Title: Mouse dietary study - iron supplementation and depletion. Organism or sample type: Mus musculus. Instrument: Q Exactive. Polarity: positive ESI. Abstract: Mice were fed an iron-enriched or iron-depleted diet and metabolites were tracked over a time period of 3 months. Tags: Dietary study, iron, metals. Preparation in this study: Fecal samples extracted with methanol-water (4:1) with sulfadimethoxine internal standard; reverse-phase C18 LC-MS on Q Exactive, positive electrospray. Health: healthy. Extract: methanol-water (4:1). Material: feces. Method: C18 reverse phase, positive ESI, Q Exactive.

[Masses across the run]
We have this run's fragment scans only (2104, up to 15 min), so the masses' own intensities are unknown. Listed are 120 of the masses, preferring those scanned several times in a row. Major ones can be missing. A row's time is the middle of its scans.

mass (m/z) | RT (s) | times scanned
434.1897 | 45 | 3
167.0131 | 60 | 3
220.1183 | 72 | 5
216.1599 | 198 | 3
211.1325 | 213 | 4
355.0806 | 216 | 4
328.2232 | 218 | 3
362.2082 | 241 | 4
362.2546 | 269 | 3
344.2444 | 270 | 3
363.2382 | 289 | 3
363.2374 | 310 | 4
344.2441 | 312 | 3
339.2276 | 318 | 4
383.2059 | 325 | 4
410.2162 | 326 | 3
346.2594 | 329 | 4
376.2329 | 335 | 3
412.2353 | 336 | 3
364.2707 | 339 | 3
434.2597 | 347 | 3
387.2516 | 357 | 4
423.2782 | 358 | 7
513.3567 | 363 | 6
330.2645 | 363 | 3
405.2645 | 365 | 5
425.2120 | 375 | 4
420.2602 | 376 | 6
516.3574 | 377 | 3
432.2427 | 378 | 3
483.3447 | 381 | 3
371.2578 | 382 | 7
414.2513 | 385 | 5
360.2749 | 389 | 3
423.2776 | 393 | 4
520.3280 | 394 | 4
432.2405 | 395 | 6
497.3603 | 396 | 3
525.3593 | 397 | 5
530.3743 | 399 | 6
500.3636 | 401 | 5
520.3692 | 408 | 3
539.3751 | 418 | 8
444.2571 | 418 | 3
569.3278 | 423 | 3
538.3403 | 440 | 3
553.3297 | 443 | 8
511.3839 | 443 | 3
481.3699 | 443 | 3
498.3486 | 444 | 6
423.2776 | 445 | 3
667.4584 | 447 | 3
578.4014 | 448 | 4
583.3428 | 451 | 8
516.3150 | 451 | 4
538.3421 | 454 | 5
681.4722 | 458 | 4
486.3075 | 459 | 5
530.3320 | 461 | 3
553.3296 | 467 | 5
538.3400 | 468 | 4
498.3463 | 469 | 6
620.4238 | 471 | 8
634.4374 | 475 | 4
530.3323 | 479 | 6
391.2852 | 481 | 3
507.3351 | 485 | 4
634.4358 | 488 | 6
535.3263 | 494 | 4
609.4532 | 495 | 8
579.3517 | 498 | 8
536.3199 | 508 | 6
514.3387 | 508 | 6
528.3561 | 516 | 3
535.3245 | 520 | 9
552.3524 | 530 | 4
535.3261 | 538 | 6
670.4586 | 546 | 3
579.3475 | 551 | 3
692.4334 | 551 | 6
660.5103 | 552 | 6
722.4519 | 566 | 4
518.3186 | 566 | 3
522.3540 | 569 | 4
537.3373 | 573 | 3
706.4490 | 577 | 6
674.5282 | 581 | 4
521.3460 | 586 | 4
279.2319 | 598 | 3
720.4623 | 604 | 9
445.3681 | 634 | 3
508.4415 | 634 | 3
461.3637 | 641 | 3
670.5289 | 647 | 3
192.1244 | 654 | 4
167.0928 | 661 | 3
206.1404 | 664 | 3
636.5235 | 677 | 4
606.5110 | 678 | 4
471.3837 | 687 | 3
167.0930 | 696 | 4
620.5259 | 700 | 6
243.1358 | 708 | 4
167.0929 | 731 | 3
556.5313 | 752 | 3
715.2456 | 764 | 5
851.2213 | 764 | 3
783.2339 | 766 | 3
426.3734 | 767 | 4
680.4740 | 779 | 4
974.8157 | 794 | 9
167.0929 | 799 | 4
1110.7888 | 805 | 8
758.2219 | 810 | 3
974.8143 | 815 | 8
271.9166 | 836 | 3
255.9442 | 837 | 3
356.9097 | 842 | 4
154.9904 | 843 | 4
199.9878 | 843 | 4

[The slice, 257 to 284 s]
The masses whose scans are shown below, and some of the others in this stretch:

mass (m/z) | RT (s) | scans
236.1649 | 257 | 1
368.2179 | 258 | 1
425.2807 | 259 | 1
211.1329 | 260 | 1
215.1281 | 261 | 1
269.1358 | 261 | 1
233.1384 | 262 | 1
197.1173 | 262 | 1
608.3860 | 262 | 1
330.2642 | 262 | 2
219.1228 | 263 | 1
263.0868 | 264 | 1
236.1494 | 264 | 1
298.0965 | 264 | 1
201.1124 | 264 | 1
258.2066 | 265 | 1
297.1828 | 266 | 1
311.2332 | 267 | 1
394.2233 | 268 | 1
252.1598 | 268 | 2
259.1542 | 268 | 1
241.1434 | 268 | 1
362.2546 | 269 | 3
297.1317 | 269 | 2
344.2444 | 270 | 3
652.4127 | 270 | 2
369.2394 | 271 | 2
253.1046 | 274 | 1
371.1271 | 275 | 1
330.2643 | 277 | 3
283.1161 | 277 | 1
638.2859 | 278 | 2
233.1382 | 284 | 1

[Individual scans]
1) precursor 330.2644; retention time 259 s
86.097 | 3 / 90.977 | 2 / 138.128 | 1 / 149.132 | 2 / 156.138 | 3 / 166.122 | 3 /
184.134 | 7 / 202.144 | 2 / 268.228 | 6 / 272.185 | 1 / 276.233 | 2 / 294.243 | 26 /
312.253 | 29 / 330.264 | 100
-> Ion C18H36NO4+, likely [M+H]+ of C18H35NO4; structure open. Estimated probability 0.80.
Peak formulas, by exact mass: m/z 86.097 C5H12N+; m/z 138.128 C9H16N+; m/z 149.132 C11H17+; m/z 156.138 C9H18NO+; m/z 166.122 C10H16NO+; m/z 184.134 C10H18NO2+; m/z 202.144 C10H20NO3+; m/z 268.228 C16H30NO2+ (C2H6O2 lost); m/z 276.233 C18H30NO+ (3 H2O lost); m/z 294.243 C18H32NO2+ (2 H2O lost); m/z 312.253 C18H34NO3+ (H2O lost); m/z 330.264 C18H36NO4+ (precursor)

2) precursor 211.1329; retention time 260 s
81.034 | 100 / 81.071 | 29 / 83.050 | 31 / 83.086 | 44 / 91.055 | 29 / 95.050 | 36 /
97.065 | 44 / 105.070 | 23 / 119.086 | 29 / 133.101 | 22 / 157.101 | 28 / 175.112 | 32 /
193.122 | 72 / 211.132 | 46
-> The ion is C12H19O3+. Estimated probability 1.00.
Peak formulas, by exact mass: m/z 81.034 C5H5O+; m/z 81.071 C6H9+; m/z 83.050 C5H7O+; m/z 83.086 C6H11+; m/z 91.055 C7H7+; m/z 95.050 C6H7O+; m/z 97.065 C6H9O+; m/z 105.070 C8H9+; m/z 119.086 C9H11+ (C3H8O3 lost); m/z 133.101 C10H13+ (C2H6O3 lost); m/z 157.101 C12H13+ (3 H2O lost); m/z 175.112 C12H15O+ (2 H2O lost); m/z 193.122 C12H17O2+ (H2O lost); m/z 211.132 C12H19O3+ (precursor)
Possible structures for C12H18O3 [M+H]+ (probability): 2-furan-octanoic acid, O=C(O)CCCCCCCc1ccco1, p=29%; not listed, p=71%

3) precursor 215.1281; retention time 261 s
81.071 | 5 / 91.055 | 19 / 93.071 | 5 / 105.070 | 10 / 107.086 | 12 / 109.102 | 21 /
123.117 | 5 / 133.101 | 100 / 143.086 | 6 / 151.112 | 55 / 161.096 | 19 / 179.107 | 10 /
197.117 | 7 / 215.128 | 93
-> Tentative: 2-Undecenedioic acid (C11H18O4, [M+H]+), C(=CC(=O)O)CCCCCCCC(=O)O, or a close isomer.
Peak formulas, by exact mass: m/z 81.071 C6H9+; m/z 91.055 C7H7+; m/z 93.071 C7H9+; m/z 105.070 C8H9+; m/z 107.086 C8H11+; m/z 109.102 C8H13+; m/z 123.117 C9H15+ (C2H4O4 lost); m/z 133.101 C10H13+; m/z 151.112 C10H15O+ (CH2O2 + H2O lost); m/z 215.128 C11H19O4+ (precursor)

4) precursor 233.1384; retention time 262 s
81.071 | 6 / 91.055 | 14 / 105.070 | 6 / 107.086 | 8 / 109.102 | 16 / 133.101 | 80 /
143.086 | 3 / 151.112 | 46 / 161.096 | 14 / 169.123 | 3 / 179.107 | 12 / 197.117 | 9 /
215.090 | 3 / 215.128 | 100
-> Ion C11H21O5+, likely [M+H]+ of C11H20O5; structure open. Estimated probability 0.99.
Peak formulas, by exact mass: m/z 81.071 C6H9+; m/z 91.055 C7H7+; m/z 105.070 C8H9+; m/z 107.086 C8H11+; m/z 109.102 C8H13+; m/z 133.101 C10H13+; m/z 151.112 C10H15O+; m/z 161.096 C11H13O+; m/z 179.107 C11H15O2+ (3 H2O lost); m/z 197.117 C11H17O3+ (2 H2O lost); m/z 215.128 C11H19O4+ (H2O lost)
Possible structures for C11H20O5 [M+H]+ (probability): 3-hydroxyundecanedioic acid, O=C(O)CCCCCCCC(O)CC(=O)O, p=45%; not listed, p=55%

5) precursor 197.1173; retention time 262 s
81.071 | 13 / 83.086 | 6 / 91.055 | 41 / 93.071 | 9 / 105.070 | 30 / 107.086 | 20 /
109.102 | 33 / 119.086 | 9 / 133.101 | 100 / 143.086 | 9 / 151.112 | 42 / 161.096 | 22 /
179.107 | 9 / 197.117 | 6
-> Elutes with scan 3, and the two masses fit one molecule, C11H18O4, as [M+H]+ there and [M+H-H2O]+ here. So this ion is probably C11H17O3+.
Peak formulas, by exact mass: m/z 81.071 C6H9+; m/z 83.086 C6H11+; m/z 91.055 C7H7+; m/z 93.071 C7H9+; m/z 105.070 C8H9+ (C3H8O3 lost); m/z 107.086 C8H11+ (C3H6O3 lost); m/z 109.102 C8H13+ (C3H4O3 lost); m/z 119.086 C9H11+ (C2H6O3 lost); m/z 133.101 C10H13+ (CH2O2 + H2O lost); m/z 143.086 C11H11+ (3 H2O lost); m/z 151.112 C10H15O+ (CH2O2 lost); m/z 161.096 C11H13O+ (2 H2O lost); m/z 179.107 C11H15O2+ (H2O lost); m/z 197.117 C11H17O3+ (precursor)
Possible structures for C11H16O3 [M+H]+ (probability): Loliolide, CC1(C)CC(O)CC2(C)OC(=O)C=C12, p=27%; 1-oxacyclododec-9-ene-2,12-dione, O=C1CC=CCCCCCCC(=O)O1, p=4%; not listed, p=69%

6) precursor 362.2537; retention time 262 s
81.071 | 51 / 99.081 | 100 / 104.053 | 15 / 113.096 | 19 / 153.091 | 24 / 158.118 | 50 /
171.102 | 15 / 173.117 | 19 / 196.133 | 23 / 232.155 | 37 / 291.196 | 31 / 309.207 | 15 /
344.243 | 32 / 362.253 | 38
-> C18H36NO6+ fits the precursor's mass; [M+H]+ of C18H35NO6. Structure not assigned.
Peak formulas, by exact mass: m/z 81.071 C6H9+; m/z 99.081 C6H11O+; m/z 113.096 C7H13O+; m/z 153.091 C9H13O2+; m/z 158.118 C8H16NO2+; m/z 171.102 C9H15O3+; m/z 173.117 C9H17O3+; m/z 196.133 C11H18NO2+; m/z 232.155 C11H22NO4+; m/z 291.196 C18H27O3+; m/z 309.207 C18H29O4+ (2 H2O + NH3 lost); m/z 344.243 C18H34NO5+ (H2O lost); m/z 362.253 C18H36NO6+ (precursor)

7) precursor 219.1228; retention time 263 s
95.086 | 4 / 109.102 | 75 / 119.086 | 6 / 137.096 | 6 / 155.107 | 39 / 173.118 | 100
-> Ion C10H19O5+, likely [M+H]+ of C10H18O5; structure open. Estimated probability 0.99.
Peak formulas, by exact mass: m/z 95.086 C7H11+; m/z 109.102 C8H13+; m/z 119.086 C9H11+; m/z 137.096 C9H13O+; m/z 155.107 C9H15O2+ (CH2O2 + H2O lost); m/z 173.118 C9H17O3+ (CH2O2 lost)
Possible structures for C10H18O5 [M+H]+ (probability): 2-Hydroxydecanedioic acid, O=C(O)CCCCCCCC(O)C(=O)O, p=44%; not listed, p=56%

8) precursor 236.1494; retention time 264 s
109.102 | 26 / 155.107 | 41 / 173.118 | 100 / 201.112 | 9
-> Appears at about the same time as scan 7, and the two masses fit one molecule, C10H18O5, as [M+H]+ there and [M+NH4]+ here. So this ion is probably C10H22NO5+.
Peak formulas, by exact mass: m/z 109.102 C8H13+; m/z 155.107 C9H15O2+; m/z 173.118 C9H17O3+ (CH5NO2 lost); m/z 201.112 C10H17O4+ (H2O + NH3 lost)

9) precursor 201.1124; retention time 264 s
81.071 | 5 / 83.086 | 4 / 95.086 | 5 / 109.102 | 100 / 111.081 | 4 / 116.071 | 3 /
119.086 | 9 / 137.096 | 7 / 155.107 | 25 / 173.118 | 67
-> Elutes with scan 7, and the two masses fit one molecule, C10H18O5, as [M+H]+ there and [M+H-H2O]+ here. So this ion is probably C10H17O4+.
Peak formulas, by exact mass: m/z 81.071 C6H9+; m/z 83.086 C6H11+; m/z 95.086 C7H11+; m/z 109.102 C8H13+ (C2H4O4 lost); m/z 119.086 C9H11+; m/z 137.096 C9H13O+ (CH2O2 + H2O lost); m/z 155.107 C9H15O2+ (CH2O2 lost); m/z 173.118 C9H17O3+ (CO lost)

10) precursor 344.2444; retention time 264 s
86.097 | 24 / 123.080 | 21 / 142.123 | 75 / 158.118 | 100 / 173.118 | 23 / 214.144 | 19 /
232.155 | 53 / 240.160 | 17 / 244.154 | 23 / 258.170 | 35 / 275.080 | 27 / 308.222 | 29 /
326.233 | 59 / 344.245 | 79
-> Comes out with scan 6, and together they fit one molecule, C18H35NO6, as [M+H]+ there and [M+H-H2O]+ here. So this ion is probably C18H34NO5+.
Peak formulas, by exact mass: m/z 86.097 C5H12N+; m/z 123.080 C8H11O+; m/z 142.123 C8H16NO+; m/z 158.118 C8H16NO2+; m/z 173.118 C9H17O3+; m/z 214.144 C11H20NO3+; m/z 232.155 C11H22NO4+; m/z 240.160 C13H22NO3+; m/z 258.170 C13H24NO4+ (C5H10O lost); m/z 308.222 C18H30NO3+ (2 H2O lost); m/z 326.233 C18H32NO4+ (H2O lost); m/z 344.245 C18H34NO5+ (precursor)

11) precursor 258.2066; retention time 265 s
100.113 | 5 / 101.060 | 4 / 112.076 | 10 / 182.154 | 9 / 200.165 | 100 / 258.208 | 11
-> Ion C14H28NO3+, likely [M+H]+ of C14H27NO3; structure open. Estimated probability 0.98.
Peak formulas, by exact mass: m/z 100.113 C6H14N+; m/z 112.076 C6H10NO+; m/z 182.154 C11H20NO+ (C3H8O2 lost); m/z 200.165 C11H22NO2+ (C3H6O lost); m/z 258.208 C14H28NO3+ (precursor)

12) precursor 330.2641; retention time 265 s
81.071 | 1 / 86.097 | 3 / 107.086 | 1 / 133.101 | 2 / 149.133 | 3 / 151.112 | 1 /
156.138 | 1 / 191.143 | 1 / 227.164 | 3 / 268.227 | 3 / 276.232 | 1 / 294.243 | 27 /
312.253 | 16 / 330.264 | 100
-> Ion C18H36NO4+, likely [M+H]+ of C18H35NO4; structure open. Estimated probability 0.80.
Peak formulas, by exact mass: m/z 81.071 C6H9+; m/z 86.097 C5H12N+; m/z 133.101 C10H13+; m/z 149.133 C11H17+; m/z 151.112 C10H15O+; m/z 156.138 C9H18NO+; m/z 227.164 C13H23O3+; m/z 268.227 C16H30NO2+ (C2H6O2 lost); m/z 276.232 C18H30NO+ (3 H2O lost); m/z 294.243 C18H32NO2+ (2 H2O lost); m/z 312.253 C18H34NO3+ (H2O lost); m/z 330.264 C18H36NO4+ (precursor)

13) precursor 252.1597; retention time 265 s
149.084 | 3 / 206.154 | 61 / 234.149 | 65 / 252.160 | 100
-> Ion C14H22NO3+, likely [M+H]+ of C14H21NO3; structure open. Estimated probability 0.93.
Peak formulas, by exact mass: m/z 206.154 C13H20NO+ (CH2O2 lost); m/z 234.149 C14H20NO2+ (H2O lost); m/z 252.160 C14H22NO3+ (precursor)
Possible structures for C14H21NO3 [M+H]+ (probability): CC(C)CC(NCCc1ccc(O)cc1)C(=O)O, p=10%; 8-(5-hydroxy-6-methyl-2-pyridinyl)octanoic acid, Cc1nc(CCCCCCCC(=O)O)ccc1O, p=6%; 2-[(2-hydroxy-2-phenylethyl)amino]-4-methylpentanoic acid, CC(C)CC(NCC(O)c1ccccc1)C(=O)O, p=5%; not listed, p=79%

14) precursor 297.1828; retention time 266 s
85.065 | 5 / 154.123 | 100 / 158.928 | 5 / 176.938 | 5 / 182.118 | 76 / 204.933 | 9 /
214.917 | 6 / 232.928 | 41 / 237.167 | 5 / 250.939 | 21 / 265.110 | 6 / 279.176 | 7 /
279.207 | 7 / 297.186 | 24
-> Ion C15H25N2O4+, likely [M+H]+ of C15H24N2O4; structure open. Estimated probability 0.96.
Peak formulas, by exact mass: m/z 85.065 C5H9O+; m/z 154.123 C9H16NO+; m/z 182.118 C10H16NO2+

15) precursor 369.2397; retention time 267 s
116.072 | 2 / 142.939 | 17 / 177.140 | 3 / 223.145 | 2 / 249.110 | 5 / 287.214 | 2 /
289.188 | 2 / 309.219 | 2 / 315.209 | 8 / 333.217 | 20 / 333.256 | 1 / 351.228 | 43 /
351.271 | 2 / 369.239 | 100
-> Ion C19H33N2O5+, likely [M+H]+ of C19H32N2O5; structure open. Estimated probability 0.82.
Peak formulas, by exact mass: m/z 177.140 C11H17N2+; m/z 223.145 C12H19N2O2+; m/z 287.214 C18H27N2O+; m/z 309.219 C17H29N2O3+ (C2H4O2 lost); m/z 315.209 C19H27N2O2+ (3 H2O lost); m/z 333.217 C19H29N2O3+ (2 H2O lost); m/z 351.228 C19H31N2O4+ (H2O lost); m/z 369.239 C19H33N2O5+ (precursor)
Possible structures for C19H32N2O5 [M+H]+ (probability): O=C(O)CCCCCCC1C(=O)NC(=O)N1CCC(O)C1CCCCC1, p=37%; not listed, p=63%

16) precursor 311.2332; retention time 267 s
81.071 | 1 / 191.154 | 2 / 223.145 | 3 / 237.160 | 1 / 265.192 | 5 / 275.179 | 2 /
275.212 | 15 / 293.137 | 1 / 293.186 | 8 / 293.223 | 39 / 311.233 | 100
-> The ion is C17H31N2O3+. Estimated probability 0.99.
Peak formulas, by exact mass: m/z 191.154 C12H19N2+; m/z 223.145 C12H19N2O2+ (C5H12O lost); m/z 265.192 C15H25N2O2+ (C2H6O lost); m/z 275.212 C17H27N2O+ (2 H2O lost); m/z 293.223 C17H29N2O2+ (H2O lost); m/z 311.233 C17H31N2O3+ (precursor)

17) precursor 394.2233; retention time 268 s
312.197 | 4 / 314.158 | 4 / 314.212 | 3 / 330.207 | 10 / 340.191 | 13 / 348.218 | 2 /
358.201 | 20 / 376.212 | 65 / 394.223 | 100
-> Tentative composition C21H32NO6+. Estimated probability 0.70.
Peak formulas, by exact mass: m/z 312.197 C20H26NO2+; m/z 314.212 C20H28NO2+ (CH4O4 lost); m/z 330.207 C20H28NO3+ (CH2O2 + H2O lost); m/z 340.191 C21H26NO3+ (3 H2O lost); m/z 358.201 C21H28NO4+ (2 H2O lost); m/z 376.212 C21H30NO5+ (H2O lost); m/z 394.223 C21H32NO6+ (precursor)

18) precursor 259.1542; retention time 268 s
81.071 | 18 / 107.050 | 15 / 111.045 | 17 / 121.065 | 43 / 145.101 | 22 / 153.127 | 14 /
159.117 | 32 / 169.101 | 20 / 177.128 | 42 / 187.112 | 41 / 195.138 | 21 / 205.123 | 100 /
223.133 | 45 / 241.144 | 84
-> Ion C13H23O5+, likely [M+H]+ of C13H22O5; structure open. Estimated probability 0.98.
Peak formulas, by exact mass: m/z 81.071 C6H9+; m/z 107.050 C7H7O+; m/z 111.045 C6H7O2+; m/z 121.065 C8H9O+; m/z 145.101 C11H13+; m/z 153.127 C10H17O+; m/z 159.117 C12H15+; m/z 169.101 C13H13+; m/z 177.128 C12H17O+; m/z 187.112 C13H15O+; m/z 195.138 C12H19O2+ (CH2O2 + H2O lost); m/z 205.123 C13H17O2+ (3 H2O lost); m/z 223.133 C13H19O3+ (2 H2O lost); m/z 241.144 C13H21O4+ (H2O lost)
Possible structures for C13H22O5 [M+H]+ (probability): O=C(O)CCCCCCCCC(=O)CCC(=O)O (in silico), p=12%; 7-oxotridecanedioic acid, O=C(O)CCCCCC(=O)CCCCCC(=O)O, p=4%; not listed, p=84%

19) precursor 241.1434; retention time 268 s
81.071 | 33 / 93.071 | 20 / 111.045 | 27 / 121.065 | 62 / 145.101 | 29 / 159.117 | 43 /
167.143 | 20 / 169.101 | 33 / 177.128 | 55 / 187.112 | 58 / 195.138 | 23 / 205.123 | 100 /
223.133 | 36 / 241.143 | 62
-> Elutes with scan 18, and together they fit one molecule, C13H22O5, as [M+H]+ there and [M+H-H2O]+ here. That would make the ion C13H21O4+.
Peak formulas, by exact mass: m/z 81.071 C6H9+; m/z 93.071 C7H9+; m/z 111.045 C6H7O2+; m/z 121.065 C8H9O+; m/z 145.101 C11H13+; m/z 159.117 C12H15+; m/z 167.143 C11H19O+ (C2H2O3 lost); m/z 169.101 C13H13+; m/z 177.128 C12H17O+ (CH2O2 + H2O lost); m/z 187.112 C13H15O+ (3 H2O lost); m/z 195.138 C12H19O2+ (CH2O2 lost); m/z 205.123 C13H17O2+ (2 H2O lost); m/z 223.133 C13H19O3+ (H2O lost); m/z 241.143 C13H21O4+ (precursor)

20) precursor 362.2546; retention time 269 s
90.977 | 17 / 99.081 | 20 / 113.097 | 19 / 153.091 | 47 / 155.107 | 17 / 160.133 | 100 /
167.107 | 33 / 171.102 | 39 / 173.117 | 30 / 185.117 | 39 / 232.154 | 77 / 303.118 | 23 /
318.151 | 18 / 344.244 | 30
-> Tentative composition C18H36NO6+. The call may need more than this one scan. Estimated probability 0.65.
Peak formulas, by exact mass: m/z 99.081 C6H11O+; m/z 113.097 C7H13O+; m/z 153.091 C9H13O2+; m/z 155.107 C9H15O2+; m/z 160.133 C8H18NO2+; m/z 167.107 C10H15O2+; m/z 171.102 C9H15O3+; m/z 173.117 C9H17O3+; m/z 185.117 C10H17O3+; m/z 232.154 C11H22NO4+; m/z 344.244 C18H34NO5+ (H2O lost)

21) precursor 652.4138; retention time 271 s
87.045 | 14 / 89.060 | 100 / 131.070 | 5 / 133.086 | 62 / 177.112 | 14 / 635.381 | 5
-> Level 3: C28H58O15 | [M+NH4]+ | HO-PEG14-OH or isomer | C(COCCOCCOCCOCCOCCOCCO)OCCOCCOCCOCCOCCOCCOCCO.
Peak formulas, by exact mass: m/z 87.045 C4H7O2+; m/z 89.060 C4H9O2+; m/z 133.086 C6H13O3+; m/z 177.112 C8H17O4+

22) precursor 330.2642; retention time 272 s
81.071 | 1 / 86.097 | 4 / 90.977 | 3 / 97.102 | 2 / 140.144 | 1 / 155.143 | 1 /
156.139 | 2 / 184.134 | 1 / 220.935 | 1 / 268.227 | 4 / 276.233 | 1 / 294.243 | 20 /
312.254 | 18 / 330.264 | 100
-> Ion C18H36NO4+, likely [M+H]+ of C18H35NO4; structure open. Estimated probability 0.83.
Peak formulas, by exact mass: m/z 81.071 C6H9+; m/z 86.097 C5H12N+; m/z 97.102 C7H13+; m/z 140.144 C9H18N+; m/z 155.143 C10H19O+; m/z 156.139 C9H18NO+; m/z 184.134 C10H18NO2+; m/z 268.227 C16H30NO2+ (C2H6O2 lost); m/z 276.233 C18H30NO+ (3 H2O lost); m/z 294.243 C18H32NO2+ (2 H2O lost); m/z 312.254 C18H34NO3+ (H2O lost); m/z 330.264 C18H36NO4+ (precursor)

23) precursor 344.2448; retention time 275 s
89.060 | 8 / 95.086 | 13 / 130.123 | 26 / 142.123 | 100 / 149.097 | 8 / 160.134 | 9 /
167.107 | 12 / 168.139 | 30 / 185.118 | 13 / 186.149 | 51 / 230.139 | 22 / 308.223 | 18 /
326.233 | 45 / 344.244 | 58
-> This mass peaks at the same time as that of scan 6, and the two masses fit one molecule, C18H35NO6, as [M+H]+ there and [M+H-H2O]+ here. The ion is then C18H34NO5+.
Peak formulas, by exact mass: m/z 95.086 C7H11+; m/z 130.123 C7H16NO+; m/z 142.123 C8H16NO+; m/z 149.097 C10H13O+; m/z 160.134 C8H18NO2+; m/z 167.107 C10H15O2+; m/z 168.139 C10H18NO+; m/z 185.118 C10H17O3+; m/z 186.149 C10H20NO2+; m/z 230.139 C11H20NO4+; m/z 308.223 C18H30NO3+ (2 H2O lost); m/z 326.233 C18H32NO4+ (H2O lost); m/z 344.244 C18H34NO5+ (precursor)

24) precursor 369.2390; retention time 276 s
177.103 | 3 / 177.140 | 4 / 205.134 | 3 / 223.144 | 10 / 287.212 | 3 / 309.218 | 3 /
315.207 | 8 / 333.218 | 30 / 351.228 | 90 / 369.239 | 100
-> Ion C19H33N2O5+, likely [M+H]+ of C19H32N2O5; structure open. Estimated probability 0.85.
Peak formulas, by exact mass: m/z 177.140 C11H17N2+; m/z 223.144 C12H19N2O2+; m/z 315.207 C19H27N2O2+ (3 H2O lost); m/z 333.218 C19H29N2O3+ (2 H2O lost); m/z 351.228 C19H31N2O4+ (H2O lost); m/z 369.239 C19H33N2O5+ (precursor)
Possible structures for C19H32N2O5 [M+H]+ (probability): O=C(O)CCCCCCC1C(=O)NC(=O)N1CCC(O)C1CCCCC1, p=38%; not listed, p=62%

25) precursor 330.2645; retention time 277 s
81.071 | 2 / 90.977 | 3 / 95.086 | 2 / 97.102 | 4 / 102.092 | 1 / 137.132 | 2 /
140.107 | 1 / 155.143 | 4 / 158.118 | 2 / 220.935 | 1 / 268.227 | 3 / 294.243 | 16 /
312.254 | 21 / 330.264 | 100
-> Ion C18H36NO4+, likely [M+H]+ of C18H35NO4; structure open. Estimated probability 0.84.
Peak formulas, by exact mass: m/z 81.071 C6H9+; m/z 95.086 C7H11+; m/z 97.102 C7H13+; m/z 102.092 C5H12NO+; m/z 137.132 C10H17+; m/z 140.107 C8H14NO+; m/z 155.143 C10H19O+; m/z 158.118 C8H16NO2+; m/z 268.227 C16H30NO2+ (C2H6O2 lost); m/z 294.243 C18H32NO2+ (2 H2O lost); m/z 312.254 C18H34NO3+ (H2O lost); m/z 330.264 C18H36NO4+ (precursor)

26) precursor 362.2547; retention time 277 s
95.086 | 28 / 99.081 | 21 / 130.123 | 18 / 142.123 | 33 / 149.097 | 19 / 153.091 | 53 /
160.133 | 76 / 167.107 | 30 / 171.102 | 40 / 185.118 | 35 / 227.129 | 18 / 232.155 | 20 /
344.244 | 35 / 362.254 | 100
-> Tentative composition C18H36NO6+. This ion alone may not settle the call. Estimated probability 0.64.
Peak formulas, by exact mass: m/z 95.086 C7H11+; m/z 99.081 C6H11O+; m/z 130.123 C7H16NO+; m/z 142.123 C8H16NO+; m/z 149.097 C10H13O+; m/z 153.091 C9H13O2+; m/z 160.133 C8H18NO2+; m/z 167.107 C10H15O2+; m/z 171.102 C9H15O3+; m/z 185.118 C10H17O3+; m/z 232.155 C11H22NO4+; m/z 344.244 C18H34NO5+ (H2O lost); m/z 362.254 C18H36NO6+ (precursor)

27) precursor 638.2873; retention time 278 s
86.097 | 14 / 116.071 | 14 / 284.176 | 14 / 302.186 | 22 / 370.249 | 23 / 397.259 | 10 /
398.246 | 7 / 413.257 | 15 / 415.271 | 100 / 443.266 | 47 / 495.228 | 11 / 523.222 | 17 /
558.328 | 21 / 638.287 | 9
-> Low-mass fragments fit 116.071 C5H10NO2+, 86.097 C5H12N+.

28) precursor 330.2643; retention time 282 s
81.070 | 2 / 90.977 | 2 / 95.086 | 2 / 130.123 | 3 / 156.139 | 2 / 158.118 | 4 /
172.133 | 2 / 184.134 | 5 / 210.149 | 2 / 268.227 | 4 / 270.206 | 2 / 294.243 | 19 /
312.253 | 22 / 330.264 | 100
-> Ion C18H36NO4+, likely [M+H]+ of C18H35NO4; structure open. Estimated probability 0.82.
Peak formulas, by exact mass: m/z 81.070 C6H9+; m/z 95.086 C7H11+; m/z 130.123 C7H16NO+; m/z 156.139 C9H18NO+; m/z 158.118 C8H16NO2+; m/z 172.133 C9H18NO2+; m/z 184.134 C10H18NO2+; m/z 268.227 C16H30NO2+ (C2H6O2 lost); m/z 270.206 C15H28NO3+ (C3H8O lost); m/z 294.243 C18H32NO2+ (2 H2O lost); m/z 312.253 C18H34NO3+ (H2O lost); m/z 330.264 C18H36NO4+ (precursor)

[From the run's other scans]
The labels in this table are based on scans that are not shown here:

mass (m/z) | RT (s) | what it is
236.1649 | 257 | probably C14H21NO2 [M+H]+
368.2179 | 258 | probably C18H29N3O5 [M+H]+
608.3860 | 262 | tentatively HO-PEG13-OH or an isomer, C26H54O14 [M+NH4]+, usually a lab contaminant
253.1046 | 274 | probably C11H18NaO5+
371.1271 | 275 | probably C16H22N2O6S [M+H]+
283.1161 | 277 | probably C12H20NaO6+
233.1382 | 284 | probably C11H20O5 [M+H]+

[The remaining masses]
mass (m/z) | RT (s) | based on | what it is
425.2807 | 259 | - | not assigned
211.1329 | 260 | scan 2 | C12H19O3+
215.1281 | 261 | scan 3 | tentatively 2-Undecenedioic acid or an isomer, C11H18O4 [M+H]+
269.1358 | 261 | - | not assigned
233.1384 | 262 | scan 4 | probably C11H20O5 [M+H]+
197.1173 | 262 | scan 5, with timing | probably [M+H-H2O]+ of the molecule that gives 215.1281 (tentatively 2-Undecenedioic acid or an isomer)
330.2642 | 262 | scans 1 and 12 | probably C18H35NO4 [M+H]+
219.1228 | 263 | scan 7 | probably C10H18O5 [M+H]+
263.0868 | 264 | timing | probably [M+2Na-H]+ of the molecule that gives 219.1228 (C10H18O5)
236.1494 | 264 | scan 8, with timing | probably [M+NH4]+ of the molecule that gives 219.1228 (C10H18O5)
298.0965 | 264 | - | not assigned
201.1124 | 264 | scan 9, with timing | probably [M+H-H2O]+ of the molecule that gives 219.1228 (C10H18O5)
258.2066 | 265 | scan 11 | probably C14H27NO3 [M+H]+
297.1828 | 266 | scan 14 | probably C15H24N2O4 [M+H]+
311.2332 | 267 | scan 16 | C17H31N2O3+
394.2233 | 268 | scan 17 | tentatively C21H32NO6+
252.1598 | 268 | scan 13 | probably C14H21NO3 [M+H]+
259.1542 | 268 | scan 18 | probably C13H22O5 [M+H]+
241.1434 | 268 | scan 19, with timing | probably [M+H-H2O]+ of the molecule that gives 259.1542 (C13H22O5)
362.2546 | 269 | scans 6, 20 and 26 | probably C18H35NO6 [M+H]+
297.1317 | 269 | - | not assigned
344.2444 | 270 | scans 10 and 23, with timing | probably [M+H-H2O]+ of the molecule that gives 362.2546 (C18H35NO6)
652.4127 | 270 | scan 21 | tentatively HO-PEG14-OH or an isomer, C28H58O15 [M+NH4]+, usually a lab contaminant
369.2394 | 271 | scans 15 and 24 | probably C19H32N2O5 [M+H]+
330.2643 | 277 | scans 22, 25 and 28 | probably C18H35NO4 [M+H]+
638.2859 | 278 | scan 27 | not assigned

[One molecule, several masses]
- At 261 s, 2 masses probably come from one molecule, tentatively 2-Undecenedioic acid or an isomer (C11H18O4): 215.1281 [M+H]+ and 197.1173 [M+H-H2O]+.
- At 263 s, 4 masses probably come from one molecule, C10H18O5: 219.1228 [M+H]+, 236.1494 [M+NH4]+, 201.1124 [M+H-H2O]+ and 263.0868 [M+2Na-H]+.
- At 268 s, 2 masses probably come from one molecule, C13H22O5: 259.1542 [M+H]+ and 241.1434 [M+H-H2O]+.
- At 269 s, 2 masses probably come from one molecule, C18H35NO6: 362.2546 [M+H]+ and 344.2444 [M+H-H2O]+.